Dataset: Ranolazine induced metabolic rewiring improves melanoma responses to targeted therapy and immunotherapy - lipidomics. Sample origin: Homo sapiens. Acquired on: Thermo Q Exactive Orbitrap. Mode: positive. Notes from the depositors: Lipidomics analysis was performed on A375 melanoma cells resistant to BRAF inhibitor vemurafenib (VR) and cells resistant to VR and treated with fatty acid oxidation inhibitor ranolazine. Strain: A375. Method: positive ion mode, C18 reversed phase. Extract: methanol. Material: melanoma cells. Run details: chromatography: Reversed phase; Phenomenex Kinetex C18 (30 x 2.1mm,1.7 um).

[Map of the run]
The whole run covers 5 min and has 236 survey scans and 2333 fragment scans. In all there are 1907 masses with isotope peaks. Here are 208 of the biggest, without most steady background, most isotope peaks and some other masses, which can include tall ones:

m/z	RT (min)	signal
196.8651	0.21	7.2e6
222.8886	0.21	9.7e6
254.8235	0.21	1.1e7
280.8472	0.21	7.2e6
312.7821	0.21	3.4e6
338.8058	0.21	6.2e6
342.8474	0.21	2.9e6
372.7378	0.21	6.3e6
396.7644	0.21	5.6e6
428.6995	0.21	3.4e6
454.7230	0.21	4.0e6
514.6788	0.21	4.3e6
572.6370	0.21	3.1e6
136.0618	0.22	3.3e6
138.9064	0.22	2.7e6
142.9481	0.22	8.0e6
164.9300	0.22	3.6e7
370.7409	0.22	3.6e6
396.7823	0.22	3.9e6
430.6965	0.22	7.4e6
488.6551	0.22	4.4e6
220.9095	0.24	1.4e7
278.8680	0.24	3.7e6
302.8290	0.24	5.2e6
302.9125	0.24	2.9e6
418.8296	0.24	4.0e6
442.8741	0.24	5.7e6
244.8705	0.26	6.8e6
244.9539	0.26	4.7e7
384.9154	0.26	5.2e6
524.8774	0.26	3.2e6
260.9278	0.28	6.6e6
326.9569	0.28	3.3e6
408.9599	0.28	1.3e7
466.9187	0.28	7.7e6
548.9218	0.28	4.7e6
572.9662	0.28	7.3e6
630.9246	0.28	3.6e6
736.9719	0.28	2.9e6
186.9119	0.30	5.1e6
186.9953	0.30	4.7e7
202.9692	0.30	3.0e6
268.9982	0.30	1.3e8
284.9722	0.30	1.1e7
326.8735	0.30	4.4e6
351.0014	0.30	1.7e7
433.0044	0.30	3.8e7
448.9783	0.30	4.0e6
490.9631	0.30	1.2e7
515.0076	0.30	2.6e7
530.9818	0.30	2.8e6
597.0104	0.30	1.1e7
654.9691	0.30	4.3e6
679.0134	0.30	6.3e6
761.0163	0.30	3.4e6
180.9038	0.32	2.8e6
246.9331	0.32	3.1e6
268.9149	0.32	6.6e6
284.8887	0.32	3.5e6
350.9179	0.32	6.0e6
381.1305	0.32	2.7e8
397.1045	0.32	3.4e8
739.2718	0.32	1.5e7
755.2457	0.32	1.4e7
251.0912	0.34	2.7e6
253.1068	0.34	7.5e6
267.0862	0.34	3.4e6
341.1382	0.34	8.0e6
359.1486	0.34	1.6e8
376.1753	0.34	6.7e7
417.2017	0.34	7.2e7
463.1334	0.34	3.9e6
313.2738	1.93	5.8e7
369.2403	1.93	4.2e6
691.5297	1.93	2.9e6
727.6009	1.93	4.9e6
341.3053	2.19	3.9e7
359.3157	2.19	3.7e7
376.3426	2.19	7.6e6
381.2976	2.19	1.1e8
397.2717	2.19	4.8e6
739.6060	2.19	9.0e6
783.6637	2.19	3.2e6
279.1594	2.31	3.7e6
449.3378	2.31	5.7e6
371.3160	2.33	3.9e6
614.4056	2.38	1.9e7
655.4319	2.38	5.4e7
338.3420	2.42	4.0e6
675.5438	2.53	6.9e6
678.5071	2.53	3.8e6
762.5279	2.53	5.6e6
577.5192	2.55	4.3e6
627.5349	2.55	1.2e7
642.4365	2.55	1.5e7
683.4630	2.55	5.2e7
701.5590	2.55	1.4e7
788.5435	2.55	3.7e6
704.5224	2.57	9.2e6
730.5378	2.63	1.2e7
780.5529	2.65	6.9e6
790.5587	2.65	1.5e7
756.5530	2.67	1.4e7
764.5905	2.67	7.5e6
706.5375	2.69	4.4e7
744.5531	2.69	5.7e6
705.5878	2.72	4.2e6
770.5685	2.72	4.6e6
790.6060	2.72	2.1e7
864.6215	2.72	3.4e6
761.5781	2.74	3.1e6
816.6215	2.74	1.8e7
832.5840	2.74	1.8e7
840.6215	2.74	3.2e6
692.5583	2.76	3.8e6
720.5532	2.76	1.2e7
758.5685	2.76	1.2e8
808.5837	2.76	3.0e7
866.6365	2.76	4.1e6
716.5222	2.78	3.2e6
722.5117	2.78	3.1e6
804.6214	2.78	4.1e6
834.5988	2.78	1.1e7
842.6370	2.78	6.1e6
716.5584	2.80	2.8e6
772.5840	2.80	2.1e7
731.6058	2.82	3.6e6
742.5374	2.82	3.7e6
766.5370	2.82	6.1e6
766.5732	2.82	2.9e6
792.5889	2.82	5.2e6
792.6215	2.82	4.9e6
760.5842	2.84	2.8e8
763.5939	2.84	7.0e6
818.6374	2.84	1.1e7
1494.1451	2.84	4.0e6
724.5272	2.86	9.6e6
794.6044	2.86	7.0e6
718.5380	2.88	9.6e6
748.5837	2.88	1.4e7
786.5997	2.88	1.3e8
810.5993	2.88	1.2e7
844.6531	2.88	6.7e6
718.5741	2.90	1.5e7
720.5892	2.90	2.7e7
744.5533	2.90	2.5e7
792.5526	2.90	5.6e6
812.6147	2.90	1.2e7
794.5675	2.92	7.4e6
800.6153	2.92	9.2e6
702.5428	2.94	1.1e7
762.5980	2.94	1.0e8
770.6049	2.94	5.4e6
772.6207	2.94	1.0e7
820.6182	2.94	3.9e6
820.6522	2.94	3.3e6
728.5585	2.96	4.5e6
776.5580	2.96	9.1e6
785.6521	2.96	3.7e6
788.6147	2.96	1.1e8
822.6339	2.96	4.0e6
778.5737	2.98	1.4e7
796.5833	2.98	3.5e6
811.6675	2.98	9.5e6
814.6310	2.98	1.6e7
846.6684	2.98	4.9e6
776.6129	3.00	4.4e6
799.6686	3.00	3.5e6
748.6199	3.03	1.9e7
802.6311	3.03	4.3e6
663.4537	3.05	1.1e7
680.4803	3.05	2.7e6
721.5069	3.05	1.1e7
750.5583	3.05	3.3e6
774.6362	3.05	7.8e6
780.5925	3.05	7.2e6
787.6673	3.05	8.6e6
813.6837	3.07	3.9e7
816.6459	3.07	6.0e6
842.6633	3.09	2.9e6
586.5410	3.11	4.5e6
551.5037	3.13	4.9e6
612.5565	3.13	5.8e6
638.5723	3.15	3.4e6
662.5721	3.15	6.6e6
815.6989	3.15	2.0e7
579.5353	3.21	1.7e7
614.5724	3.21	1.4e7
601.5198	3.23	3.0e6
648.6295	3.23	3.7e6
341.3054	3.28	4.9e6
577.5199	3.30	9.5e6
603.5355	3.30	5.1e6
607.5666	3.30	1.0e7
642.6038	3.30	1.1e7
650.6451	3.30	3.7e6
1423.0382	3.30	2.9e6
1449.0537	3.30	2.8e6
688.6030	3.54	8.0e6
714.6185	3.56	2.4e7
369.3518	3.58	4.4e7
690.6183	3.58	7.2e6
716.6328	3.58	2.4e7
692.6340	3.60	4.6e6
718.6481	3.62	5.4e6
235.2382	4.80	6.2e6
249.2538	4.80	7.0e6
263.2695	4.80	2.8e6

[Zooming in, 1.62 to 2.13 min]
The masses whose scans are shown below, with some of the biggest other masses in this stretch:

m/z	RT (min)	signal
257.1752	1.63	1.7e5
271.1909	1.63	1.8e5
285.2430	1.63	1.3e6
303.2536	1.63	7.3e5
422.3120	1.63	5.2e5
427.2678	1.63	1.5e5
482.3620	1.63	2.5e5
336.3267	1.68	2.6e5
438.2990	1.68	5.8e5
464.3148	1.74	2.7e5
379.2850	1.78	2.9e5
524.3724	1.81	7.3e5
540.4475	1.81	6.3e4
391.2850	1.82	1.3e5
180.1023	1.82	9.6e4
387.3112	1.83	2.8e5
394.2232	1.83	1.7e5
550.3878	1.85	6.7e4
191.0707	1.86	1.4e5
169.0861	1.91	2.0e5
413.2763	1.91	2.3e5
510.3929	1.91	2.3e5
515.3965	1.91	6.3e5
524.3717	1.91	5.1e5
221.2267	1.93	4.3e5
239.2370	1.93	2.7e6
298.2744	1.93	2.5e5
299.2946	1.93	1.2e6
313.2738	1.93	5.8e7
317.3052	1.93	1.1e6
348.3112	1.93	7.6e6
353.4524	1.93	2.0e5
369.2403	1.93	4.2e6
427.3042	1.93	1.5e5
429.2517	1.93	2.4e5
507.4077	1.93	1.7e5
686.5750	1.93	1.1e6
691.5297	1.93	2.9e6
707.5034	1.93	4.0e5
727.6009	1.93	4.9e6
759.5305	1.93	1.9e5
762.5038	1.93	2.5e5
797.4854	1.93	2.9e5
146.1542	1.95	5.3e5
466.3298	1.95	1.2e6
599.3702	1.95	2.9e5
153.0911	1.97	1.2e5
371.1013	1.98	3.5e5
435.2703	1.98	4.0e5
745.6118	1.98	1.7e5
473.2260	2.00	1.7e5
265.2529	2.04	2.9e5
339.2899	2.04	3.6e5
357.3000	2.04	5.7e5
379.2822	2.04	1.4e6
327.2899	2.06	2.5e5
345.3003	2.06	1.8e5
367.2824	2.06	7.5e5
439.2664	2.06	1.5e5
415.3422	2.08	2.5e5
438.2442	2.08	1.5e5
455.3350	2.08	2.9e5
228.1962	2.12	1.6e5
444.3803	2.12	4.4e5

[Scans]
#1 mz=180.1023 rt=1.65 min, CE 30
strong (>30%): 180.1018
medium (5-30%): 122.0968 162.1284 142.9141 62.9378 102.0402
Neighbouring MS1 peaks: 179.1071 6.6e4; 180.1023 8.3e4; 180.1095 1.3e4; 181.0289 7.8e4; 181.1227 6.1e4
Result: Tentative composition C10H14NO2+.

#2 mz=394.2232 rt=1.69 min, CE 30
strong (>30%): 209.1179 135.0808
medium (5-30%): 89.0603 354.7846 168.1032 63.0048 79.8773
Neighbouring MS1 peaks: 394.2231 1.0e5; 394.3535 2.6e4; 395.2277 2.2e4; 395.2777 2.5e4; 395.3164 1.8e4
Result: Likely Bisphenol A bis(2,3-dihydroxypropyl) ether, CC(C)(c1ccc(OCC(O)CO)cc1)c1ccc(OCC(O)CO)cc1 or a close isomer (C21H28O6, [M+NH4]+). Class: Benzene and substituted derivatives.
Chance of each structure for C21H28O6 [M+NH4]+: Bisphenol A bis(2,3-dihydroxypropyl) ether, CC(C)(c1ccc(OCC(O)CO)cc1)c1ccc(OCC(O)CO)cc1 0.44 | not listed 0.56
Assigned peaks: m/z 209.1179 C12H17O3+ | m/z 168.1032 C9H14NO2+ | m/z 135.0808 C9H11O+

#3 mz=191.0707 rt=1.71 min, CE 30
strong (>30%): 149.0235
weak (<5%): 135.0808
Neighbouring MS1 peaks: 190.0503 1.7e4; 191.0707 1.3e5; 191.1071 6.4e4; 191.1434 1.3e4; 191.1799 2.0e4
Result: Tentative composition C11H11O3+.
Chance of each structure for C11H12O4 [M+H-H2O]+: 2-propoxycarbonylbenzoic acid, CCCOC(=O)c1ccccc1C(=O)O 0.16 | not listed 0.84
Assigned peaks: m/z 149.0235 C8H5O3+ (loss of C3H6)

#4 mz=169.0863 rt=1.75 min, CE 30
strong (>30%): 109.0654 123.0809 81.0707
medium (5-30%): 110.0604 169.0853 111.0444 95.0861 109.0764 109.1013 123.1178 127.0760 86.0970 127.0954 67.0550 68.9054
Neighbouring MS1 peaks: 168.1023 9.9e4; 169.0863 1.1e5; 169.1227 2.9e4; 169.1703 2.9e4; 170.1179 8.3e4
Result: Composition C9H13O3+; not identified further.
Assigned peaks: m/z 169.0853 C9H13O3+ precursor | m/z 127.0760 C7H11O2+ (loss of C2H2O) | m/z 123.0809 C8H11O+ (loss of CH2O2) | m/z 111.0444 C6H7O2+ (loss of C3H6O) | m/z 109.0654 C7H9O+ (loss of C2H4O2) | m/z 95.0861 C7H11+ (loss of C2H2O3) | m/z 81.0707 C6H9+ (loss of C3H4O3) | m/z 67.0550 C5H7+

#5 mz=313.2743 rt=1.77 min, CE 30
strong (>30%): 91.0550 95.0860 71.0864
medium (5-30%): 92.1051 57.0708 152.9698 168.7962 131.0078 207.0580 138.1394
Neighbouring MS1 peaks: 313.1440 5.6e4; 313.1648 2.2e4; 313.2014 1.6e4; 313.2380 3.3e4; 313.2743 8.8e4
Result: Tentative composition C19H37O3+. May be an in-source fragment. The spectrum may be mixed.
Assigned peaks: m/z 95.0860 C7H11+ | m/z 91.0550 C7H7+ | m/z 71.0864 C5H11+ | m/z 57.0708 C4H9+

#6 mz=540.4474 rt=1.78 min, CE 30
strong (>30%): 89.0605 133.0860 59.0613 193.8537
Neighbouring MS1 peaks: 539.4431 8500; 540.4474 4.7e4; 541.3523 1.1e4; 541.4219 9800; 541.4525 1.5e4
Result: Tentative composition C28H62NO8+.
Chance of each structure for C28H58O8 [M+NH4]+: CCCCCCCCCCCCCCOCCOCCOCCOCCOCCOCCOCCO 0.41 | not listed 0.59

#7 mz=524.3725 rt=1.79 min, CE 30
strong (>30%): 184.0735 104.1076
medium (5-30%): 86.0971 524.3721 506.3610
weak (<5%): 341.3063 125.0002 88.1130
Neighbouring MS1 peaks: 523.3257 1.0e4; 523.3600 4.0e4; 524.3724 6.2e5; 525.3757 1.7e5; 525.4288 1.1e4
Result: lysophosphatidylcholine; LPC 18:0; C26H54NO7P; [M+H]+.
Assigned peaks: m/z 524.3721 C26H55NO7P+ precursor | m/z 341.3063 C21H41O3+ | m/z 184.0735 C5H15NO4P+ | m/z 104.1076 C5H14NO+ | m/z 86.0971 C5H12N+

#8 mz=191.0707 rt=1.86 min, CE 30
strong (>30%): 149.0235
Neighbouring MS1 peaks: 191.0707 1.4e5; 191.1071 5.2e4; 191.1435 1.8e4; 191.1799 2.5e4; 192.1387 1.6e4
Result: Composition C11H11O3+; not identified further.
Assigned peaks: m/z 149.0235 C8H5O3+ (loss of C3H6)

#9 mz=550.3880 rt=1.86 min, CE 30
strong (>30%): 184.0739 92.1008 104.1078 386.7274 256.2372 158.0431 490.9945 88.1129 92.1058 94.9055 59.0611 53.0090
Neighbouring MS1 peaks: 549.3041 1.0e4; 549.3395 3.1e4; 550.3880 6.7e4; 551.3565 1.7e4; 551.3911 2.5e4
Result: lysophosphatidylcholine; LPC 20:1; C28H56NO7P; [M+H]+. The chain is known only by its carbons and double bonds.
Assigned peaks: m/z 184.0739 C5H15NO4P+ | m/z 104.1078 C5H14NO+ | m/z 88.1129 C5H14N+

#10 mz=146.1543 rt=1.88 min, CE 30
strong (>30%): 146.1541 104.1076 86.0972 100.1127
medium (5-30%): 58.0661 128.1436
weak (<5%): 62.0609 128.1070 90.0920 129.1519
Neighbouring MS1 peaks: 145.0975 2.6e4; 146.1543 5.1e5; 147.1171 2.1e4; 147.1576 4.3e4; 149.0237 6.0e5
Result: Likely formula C8H19NO ([M+H]+, ion C8H20NO+). Class: Organonitrogen compounds.
Chance of each structure for C8H19NO [M+H]+: N-ethyl-N-propylpropan-1-amine oxide, CCC[N+]([O-])(CC)CCC 0.31 | CCCC[N+](C)([O-])CCC (in silico) 0.06 | not listed 0.63
Assigned peaks: m/z 146.1541 C8H20NO+ precursor | m/z 128.1436 C8H18N+ (loss of H2O) | m/z 104.1076 C5H14NO+ (loss of C3H6) | m/z 100.1127 C6H14N+ (loss of C2H6O) | m/z 86.0972 C5H12N+ (loss of C3H8O) | m/z 62.0609 C2H8NO+ (loss of C6H12) | m/z 58.0661 C3H8N+ (loss of C5H12O)

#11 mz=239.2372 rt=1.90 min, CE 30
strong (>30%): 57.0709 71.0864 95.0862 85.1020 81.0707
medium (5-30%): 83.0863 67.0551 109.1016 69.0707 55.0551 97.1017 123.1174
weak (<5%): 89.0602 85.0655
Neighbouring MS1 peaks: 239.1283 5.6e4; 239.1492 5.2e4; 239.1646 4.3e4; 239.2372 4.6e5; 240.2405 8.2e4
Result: Composition C16H31O+; not identified further. Class: Fatty Acyls.
Assigned peaks: m/z 123.1174 C9H15+ | m/z 109.1016 C8H13+ | m/z 97.1017 C7H13+ | m/z 95.0862 C7H11+ | m/z 85.1020 C6H13+ | m/z 83.0863 C6H11+ | m/z 81.0707 C6H9+ | m/z 71.0864 C5H11+ | m/z 69.0707 C5H9+ | m/z 67.0551 C5H7+ | m/z 57.0709 C4H9+ | m/z 55.0551 C4H7+

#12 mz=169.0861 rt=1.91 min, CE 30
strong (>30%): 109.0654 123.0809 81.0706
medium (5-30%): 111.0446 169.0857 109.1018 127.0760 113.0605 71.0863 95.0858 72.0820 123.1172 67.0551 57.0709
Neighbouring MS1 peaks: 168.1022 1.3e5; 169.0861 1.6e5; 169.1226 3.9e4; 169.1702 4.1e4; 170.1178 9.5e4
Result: Composition C9H13O3+; not identified further.
Assigned peaks: m/z 169.0857 C9H13O3+ precursor | m/z 127.0760 C7H11O2+ (loss of C2H2O) | m/z 123.0809 C8H11O+ (loss of CH2O2) | m/z 113.0605 C6H9O2+ (loss of C3H4O) | m/z 111.0446 C6H7O2+ (loss of C3H6O) | m/z 109.0654 C7H9O+ (loss of C2H4O2) | m/z 95.0858 C7H11+ (loss of C2H2O3) | m/z 81.0706 C6H9+ (loss of C3H4O3) | m/z 71.0863 C5H11+ (loss of C4H2O3) | m/z 67.0551 C5H7+ | m/z 57.0709 C4H9+

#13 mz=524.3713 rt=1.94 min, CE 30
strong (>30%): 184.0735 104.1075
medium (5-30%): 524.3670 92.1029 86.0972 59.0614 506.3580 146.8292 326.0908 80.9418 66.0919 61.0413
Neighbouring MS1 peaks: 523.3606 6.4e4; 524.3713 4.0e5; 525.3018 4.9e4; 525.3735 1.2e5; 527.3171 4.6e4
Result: Lipid: LPC 18:0 (C26H54NO7P, [M+H]+).
Assigned peaks: m/z 184.0735 C5H15NO4P+ | m/z 104.1075 C5H14NO+ | m/z 86.0972 C5H12N+

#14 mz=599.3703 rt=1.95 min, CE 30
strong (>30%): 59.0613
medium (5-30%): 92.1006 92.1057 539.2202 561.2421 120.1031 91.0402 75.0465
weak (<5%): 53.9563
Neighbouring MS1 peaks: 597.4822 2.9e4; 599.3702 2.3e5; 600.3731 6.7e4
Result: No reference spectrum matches. Candidate ion formulas, none certain: C34H51N2O7+ 0.13. Fragments with one fitting formula: 120.1031 C5H14NO2+, 59.0613 C2H7N2+.

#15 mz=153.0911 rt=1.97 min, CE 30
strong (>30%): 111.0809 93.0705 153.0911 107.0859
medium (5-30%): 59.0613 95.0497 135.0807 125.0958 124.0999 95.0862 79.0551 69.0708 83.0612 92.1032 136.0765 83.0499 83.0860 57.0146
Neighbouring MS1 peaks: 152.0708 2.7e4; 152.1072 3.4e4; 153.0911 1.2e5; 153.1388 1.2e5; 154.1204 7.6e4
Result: Composition C9H13O2+; not identified further.
Assigned peaks: m/z 153.0911 C9H13O2+ precursor | m/z 135.0807 C9H11O+ (loss of H2O) | m/z 125.0958 C8H13O+ (loss of CO) | m/z 111.0809 C7H11O+ (loss of C2H2O) | m/z 107.0859 C8H11+ (loss of CH2O2) | m/z 95.0862 C7H11+ (loss of C2H2O2) | m/z 95.0497 C6H7O+ (loss of C3H6O) | m/z 93.0705 C7H9+ (loss of C2H4O2) | m/z 83.0860 C6H11+ (loss of C3H2O2) | m/z 83.0499 C5H7O+ (loss of C4H6O) | m/z 79.0551 C6H7+ (loss of C3H6O2) | m/z 69.0708 C5H9+ (loss of C4H4O2)

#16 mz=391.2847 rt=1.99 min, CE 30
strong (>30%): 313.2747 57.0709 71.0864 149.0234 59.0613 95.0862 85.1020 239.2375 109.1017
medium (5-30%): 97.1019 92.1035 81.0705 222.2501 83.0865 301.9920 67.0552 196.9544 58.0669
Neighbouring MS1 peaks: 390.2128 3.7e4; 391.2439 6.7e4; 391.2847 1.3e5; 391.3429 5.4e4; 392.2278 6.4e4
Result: Tentative composition C24H39O4+. The spectrum may be mixed.
Chance of each structure for C24H38O4 [M+H]+: methyl 2-hexadecanoyloxybenzoate, CCCCCCCCCCCCCCCC(=O)Oc1ccccc1C(=O)OC 0.13 | not listed 0.87
Assigned peaks: m/z 239.2375 C16H31O+ | m/z 149.0234 C8H5O3+ | m/z 109.1017 C8H13+ | m/z 97.1019 C7H13+ | m/z 95.0862 C7H11+ | m/z 85.1020 C6H13+ | m/z 83.0865 C6H11+ | m/z 81.0705 C6H9+ | m/z 71.0864 C5H11+ | m/z 67.0552 C5H7+ | m/z 57.0709 C4H9+

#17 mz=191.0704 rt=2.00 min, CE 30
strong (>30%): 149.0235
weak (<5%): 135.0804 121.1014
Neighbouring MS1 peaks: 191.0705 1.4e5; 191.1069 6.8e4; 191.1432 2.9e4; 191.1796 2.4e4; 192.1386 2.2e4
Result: Composition C11H11O3+; not identified further.
Chance of each structure for C11H12O4 [M+H-H2O]+: 2-propoxycarbonylbenzoic acid, CCCOC(=O)c1ccccc1C(=O)O 0.40 | not listed 0.60
Assigned peaks: m/z 149.0235 C8H5O3+ (loss of C3H6)

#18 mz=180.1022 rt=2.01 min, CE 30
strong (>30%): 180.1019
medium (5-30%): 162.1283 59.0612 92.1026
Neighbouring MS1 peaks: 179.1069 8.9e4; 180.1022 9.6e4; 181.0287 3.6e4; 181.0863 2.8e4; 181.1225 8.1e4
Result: Tentative composition C10H14NO2+.

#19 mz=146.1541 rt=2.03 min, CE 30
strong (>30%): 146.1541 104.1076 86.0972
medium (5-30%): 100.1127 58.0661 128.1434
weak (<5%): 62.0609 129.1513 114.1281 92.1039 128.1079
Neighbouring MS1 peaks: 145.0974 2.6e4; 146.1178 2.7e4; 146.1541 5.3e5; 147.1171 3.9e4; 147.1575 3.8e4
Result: Likely formula C8H19NO ([M+H]+, ion C8H20NO+). Class: Organonitrogen compounds.
Chance of each structure for C8H19NO [M+H]+: N-ethyl-N-propylpropan-1-amine oxide, CCC[N+]([O-])(CC)CCC 0.31 | CCCC[N+](C)([O-])CCC (in silico) 0.06 | not listed 0.63
Assigned peaks: m/z 146.1541 C8H20NO+ precursor | m/z 128.1434 C8H18N+ (loss of H2O) | m/z 114.1281 C7H16N+ (loss of CH4O) | m/z 104.1076 C5H14NO+ (loss of C3H6) | m/z 100.1127 C6H14N+ (loss of C2H6O) | m/z 86.0972 C5H12N+ (loss of C3H8O) | m/z 62.0609 C2H8NO+ (loss of C6H12) | m/z 58.0661 C3H8N+ (loss of C5H12O)

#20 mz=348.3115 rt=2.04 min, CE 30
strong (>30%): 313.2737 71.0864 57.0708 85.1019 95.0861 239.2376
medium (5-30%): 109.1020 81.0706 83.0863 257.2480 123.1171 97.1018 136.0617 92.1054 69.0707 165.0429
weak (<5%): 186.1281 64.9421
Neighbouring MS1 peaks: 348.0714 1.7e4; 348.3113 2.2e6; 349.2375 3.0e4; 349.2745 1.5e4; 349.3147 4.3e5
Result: Composition C19H42NO4+; not identified further. Class: Glycerolipids.
Assigned peaks: m/z 257.2480 C16H33O2+ (loss of C3H9NO2) | m/z 239.2376 C16H31O+ | m/z 123.1171 C9H15+ | m/z 109.1020 C8H13+ | m/z 97.1018 C7H13+ | m/z 95.0861 C7H11+ | m/z 85.1019 C6H13+ | m/z 83.0863 C6H11+ | m/z 81.0706 C6H9+ | m/z 71.0864 C5H11+ | m/z 69.0707 C5H9+ | m/z 57.0708 C4H9+

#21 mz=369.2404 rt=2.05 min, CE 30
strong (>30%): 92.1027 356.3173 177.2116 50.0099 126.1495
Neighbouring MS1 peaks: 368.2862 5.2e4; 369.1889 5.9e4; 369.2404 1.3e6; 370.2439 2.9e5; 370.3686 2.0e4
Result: Elutes with scan 20, and the two masses fit one molecule, C19H38O4, as [M+NH4]+ there and [M+K]+ here. That would make the ion C19H38KO4+.

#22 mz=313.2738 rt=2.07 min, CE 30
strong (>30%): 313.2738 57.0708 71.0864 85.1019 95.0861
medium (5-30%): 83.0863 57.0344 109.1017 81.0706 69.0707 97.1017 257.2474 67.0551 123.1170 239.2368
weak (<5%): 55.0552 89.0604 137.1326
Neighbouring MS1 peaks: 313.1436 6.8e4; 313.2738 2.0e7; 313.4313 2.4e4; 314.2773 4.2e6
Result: Comes out with scan 20, and together they fit one molecule, C19H38O4, as [M+NH4]+ there and [M+H-H2O]+ here. That would make the ion C19H37O3+.
Assigned peaks: m/z 313.2738 C19H37O3+ precursor | m/z 137.1326 C10H17+ | m/z 123.1170 C9H15+ | m/z 109.1017 C8H13+ | m/z 97.1017 C7H13+ | m/z 95.0861 C7H11+ | m/z 85.1019 C6H13+ | m/z 83.0863 C6H11+ | m/z 81.0706 C6H9+ | m/z 71.0864 C5H11+ | m/z 69.0707 C5H9+ | m/z 67.0551 C5H7+ | m/z 57.0708 C4H9+ | m/z 57.0344 C3H5O+ | m/z 55.0552 C4H7+

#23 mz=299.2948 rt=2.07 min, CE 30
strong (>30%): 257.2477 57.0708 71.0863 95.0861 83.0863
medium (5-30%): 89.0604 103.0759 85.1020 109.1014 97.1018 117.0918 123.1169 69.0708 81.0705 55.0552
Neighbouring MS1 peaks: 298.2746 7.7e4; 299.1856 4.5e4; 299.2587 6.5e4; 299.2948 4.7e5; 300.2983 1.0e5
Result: Likely formula C19H38O2 ([M+H]+, ion C19H39O2+). Class: Fatty Acyls.
Assigned peaks: m/z 123.1169 C9H15+ | m/z 117.0918 C6H13O2+ | m/z 109.1014 C8H13+ | m/z 103.0759 C5H11O2+ | m/z 97.1018 C7H13+ | m/z 95.0861 C7H11+ | m/z 85.1020 C6H13+ | m/z 83.0863 C6H11+ | m/z 81.0705 C6H9+ | m/z 71.0863 C5H11+ | m/z 69.0708 C5H9+ | m/z 57.0708 C4H9+ | m/z 55.0552 C4H7+

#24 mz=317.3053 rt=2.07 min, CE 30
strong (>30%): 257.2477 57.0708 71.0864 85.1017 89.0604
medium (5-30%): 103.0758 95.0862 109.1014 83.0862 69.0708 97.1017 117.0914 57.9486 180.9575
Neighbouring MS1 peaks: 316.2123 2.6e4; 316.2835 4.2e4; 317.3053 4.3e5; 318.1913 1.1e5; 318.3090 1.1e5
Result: Tentative composition C19H41O3+.
Assigned peaks: m/z 117.0914 C6H13O2+ | m/z 109.1014 C8H13+ | m/z 103.0758 C5H11O2+ | m/z 97.1017 C7H13+ | m/z 95.0862 C7H11+ | m/z 85.1017 C6H13+ | m/z 83.0862 C6H11+ | m/z 71.0864 C5H11+ | m/z 69.0708 C5H9+ | m/z 57.0708 C4H9+

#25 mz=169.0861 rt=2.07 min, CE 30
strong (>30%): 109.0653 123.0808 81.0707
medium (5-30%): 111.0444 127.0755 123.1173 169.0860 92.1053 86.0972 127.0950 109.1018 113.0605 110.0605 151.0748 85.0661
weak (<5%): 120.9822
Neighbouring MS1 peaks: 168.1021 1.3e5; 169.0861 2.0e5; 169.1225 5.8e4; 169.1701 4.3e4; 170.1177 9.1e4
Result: Composition C9H13O3+; not identified further.
Assigned peaks: m/z 169.0860 C9H13O3+ precursor | m/z 127.0755 C7H11O2+ (loss of C2H2O) | m/z 123.0808 C8H11O+ (loss of CH2O2) | m/z 113.0605 C6H9O2+ (loss of C3H4O) | m/z 111.0444 C6H7O2+ (loss of C3H6O) | m/z 109.0653 C7H9O+ (loss of C2H4O2) | m/z 85.0661 C5H9O+ (loss of C4H4O2) | m/z 81.0707 C6H9+ (loss of C3H4O3)

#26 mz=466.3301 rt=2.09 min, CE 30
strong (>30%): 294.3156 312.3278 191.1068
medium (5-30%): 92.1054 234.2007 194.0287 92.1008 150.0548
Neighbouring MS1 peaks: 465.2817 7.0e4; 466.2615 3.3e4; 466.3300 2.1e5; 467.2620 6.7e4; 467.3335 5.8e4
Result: Tentative composition C23H49NO6P+. A better scan would help confirm this.

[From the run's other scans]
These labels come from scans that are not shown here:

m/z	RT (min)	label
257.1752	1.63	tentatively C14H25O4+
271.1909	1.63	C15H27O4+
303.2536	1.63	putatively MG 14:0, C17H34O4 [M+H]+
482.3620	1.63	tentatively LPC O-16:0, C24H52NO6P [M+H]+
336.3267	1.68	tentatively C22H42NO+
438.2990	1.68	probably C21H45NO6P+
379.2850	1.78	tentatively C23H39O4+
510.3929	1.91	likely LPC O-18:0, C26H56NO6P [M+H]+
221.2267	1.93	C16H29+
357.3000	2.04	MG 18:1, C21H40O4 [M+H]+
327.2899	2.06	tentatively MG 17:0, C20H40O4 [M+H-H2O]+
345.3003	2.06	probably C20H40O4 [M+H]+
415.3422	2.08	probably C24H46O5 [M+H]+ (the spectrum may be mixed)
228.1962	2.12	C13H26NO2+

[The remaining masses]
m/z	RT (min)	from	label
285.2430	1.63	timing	probably [M+H-H2O]+ of the molecule that gives 303.2536 (putatively MG 14:0)
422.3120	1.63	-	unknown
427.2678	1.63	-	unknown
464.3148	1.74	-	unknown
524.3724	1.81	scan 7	LPC 18:0, C26H54NO7P [M+H]+
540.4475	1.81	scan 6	tentatively C28H62NO8+
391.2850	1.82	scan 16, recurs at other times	tentatively C24H39O4+ (the spectrum may be mixed) (perhaps background, or a peak's tail)
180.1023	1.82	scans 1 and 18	tentatively C10H14NO2+
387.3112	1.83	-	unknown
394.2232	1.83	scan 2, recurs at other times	likely Bisphenol A bis(2,3-dihydroxypropyl) ether or an isomer, C21H28O6 [M+NH4]+, usually a lab contaminant (perhaps background, or a peak's tail)
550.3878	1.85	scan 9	LPC 20:1, C28H56NO7P [M+H]+
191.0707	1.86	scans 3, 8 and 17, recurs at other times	tentatively C11H11O3+ (perhaps background, or a peak's tail)
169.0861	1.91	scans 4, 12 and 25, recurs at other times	C9H13O3+ (perhaps background, or a peak's tail)
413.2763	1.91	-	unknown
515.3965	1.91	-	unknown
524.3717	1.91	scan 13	LPC 18:0, C26H54NO7P [M+H]+
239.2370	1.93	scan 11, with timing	C16H31O+, probably an in-source fragment of the molecule that gives 348.3112 (C19H38O4)
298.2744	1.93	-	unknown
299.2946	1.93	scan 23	probably C19H38O2 [M+H]+
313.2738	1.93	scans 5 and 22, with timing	probably [M+H-H2O]+ of the molecule that gives 348.3112 (C19H38O4)
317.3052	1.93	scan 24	tentatively C19H41O3+
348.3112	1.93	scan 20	C19H42NO4+, which with 369.2403, 313.2738 and 239.2370 fits [M+NH4]+ of C19H38O4
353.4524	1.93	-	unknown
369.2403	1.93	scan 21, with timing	probably [M+K]+ of the molecule that gives 348.3112 (C19H38O4)
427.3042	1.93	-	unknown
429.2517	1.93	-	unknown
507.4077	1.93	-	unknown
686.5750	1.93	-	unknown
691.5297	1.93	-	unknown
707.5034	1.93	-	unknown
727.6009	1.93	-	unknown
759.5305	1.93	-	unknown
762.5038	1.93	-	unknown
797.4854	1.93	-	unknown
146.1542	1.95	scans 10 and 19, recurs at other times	probably C8H19NO [M+H]+ (perhaps background, or a peak's tail)
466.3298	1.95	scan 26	tentatively C23H49NO6P+
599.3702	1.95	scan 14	unknown
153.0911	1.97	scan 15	C9H13O2+
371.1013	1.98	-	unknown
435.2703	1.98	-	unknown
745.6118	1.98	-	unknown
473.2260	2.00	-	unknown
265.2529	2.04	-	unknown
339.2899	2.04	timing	probably [M+H-H2O]+ of the molecule that gives 357.3000 (MG 18:1)
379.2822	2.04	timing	probably [M+Na]+ of the molecule that gives 357.3000 (MG 18:1)
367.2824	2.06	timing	probably [M+Na]+ of the molecule that gives 327.2899 (tentatively MG 17:0)
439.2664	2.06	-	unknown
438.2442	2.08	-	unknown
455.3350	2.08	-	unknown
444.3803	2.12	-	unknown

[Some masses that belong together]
- At 1.63 min, 2 masses probably come from one molecule, putatively MG 14:0 (C17H34O4): 303.2536 [M+H]+ and 285.2430 [M+H-H2O]+.
- At 1.93 min, 4 masses probably come from one molecule, C19H38O4: 348.3112 [M+NH4]+, 369.2403 [M+K]+, 313.2738 [M+H-H2O]+ and 239.2370 fragment.
- At 2.04 min, 3 masses probably come from one molecule, MG 18:1 (C21H40O4): 357.3000 [M+H]+, 379.2822 [M+Na]+ and 339.2899 [M+H-H2O]+.
- At 2.06 min, 2 masses probably come from one molecule, tentatively MG 17:0 (C20H40O4): 327.2899 [M+H-H2O]+ and 367.2824 [M+Na]+.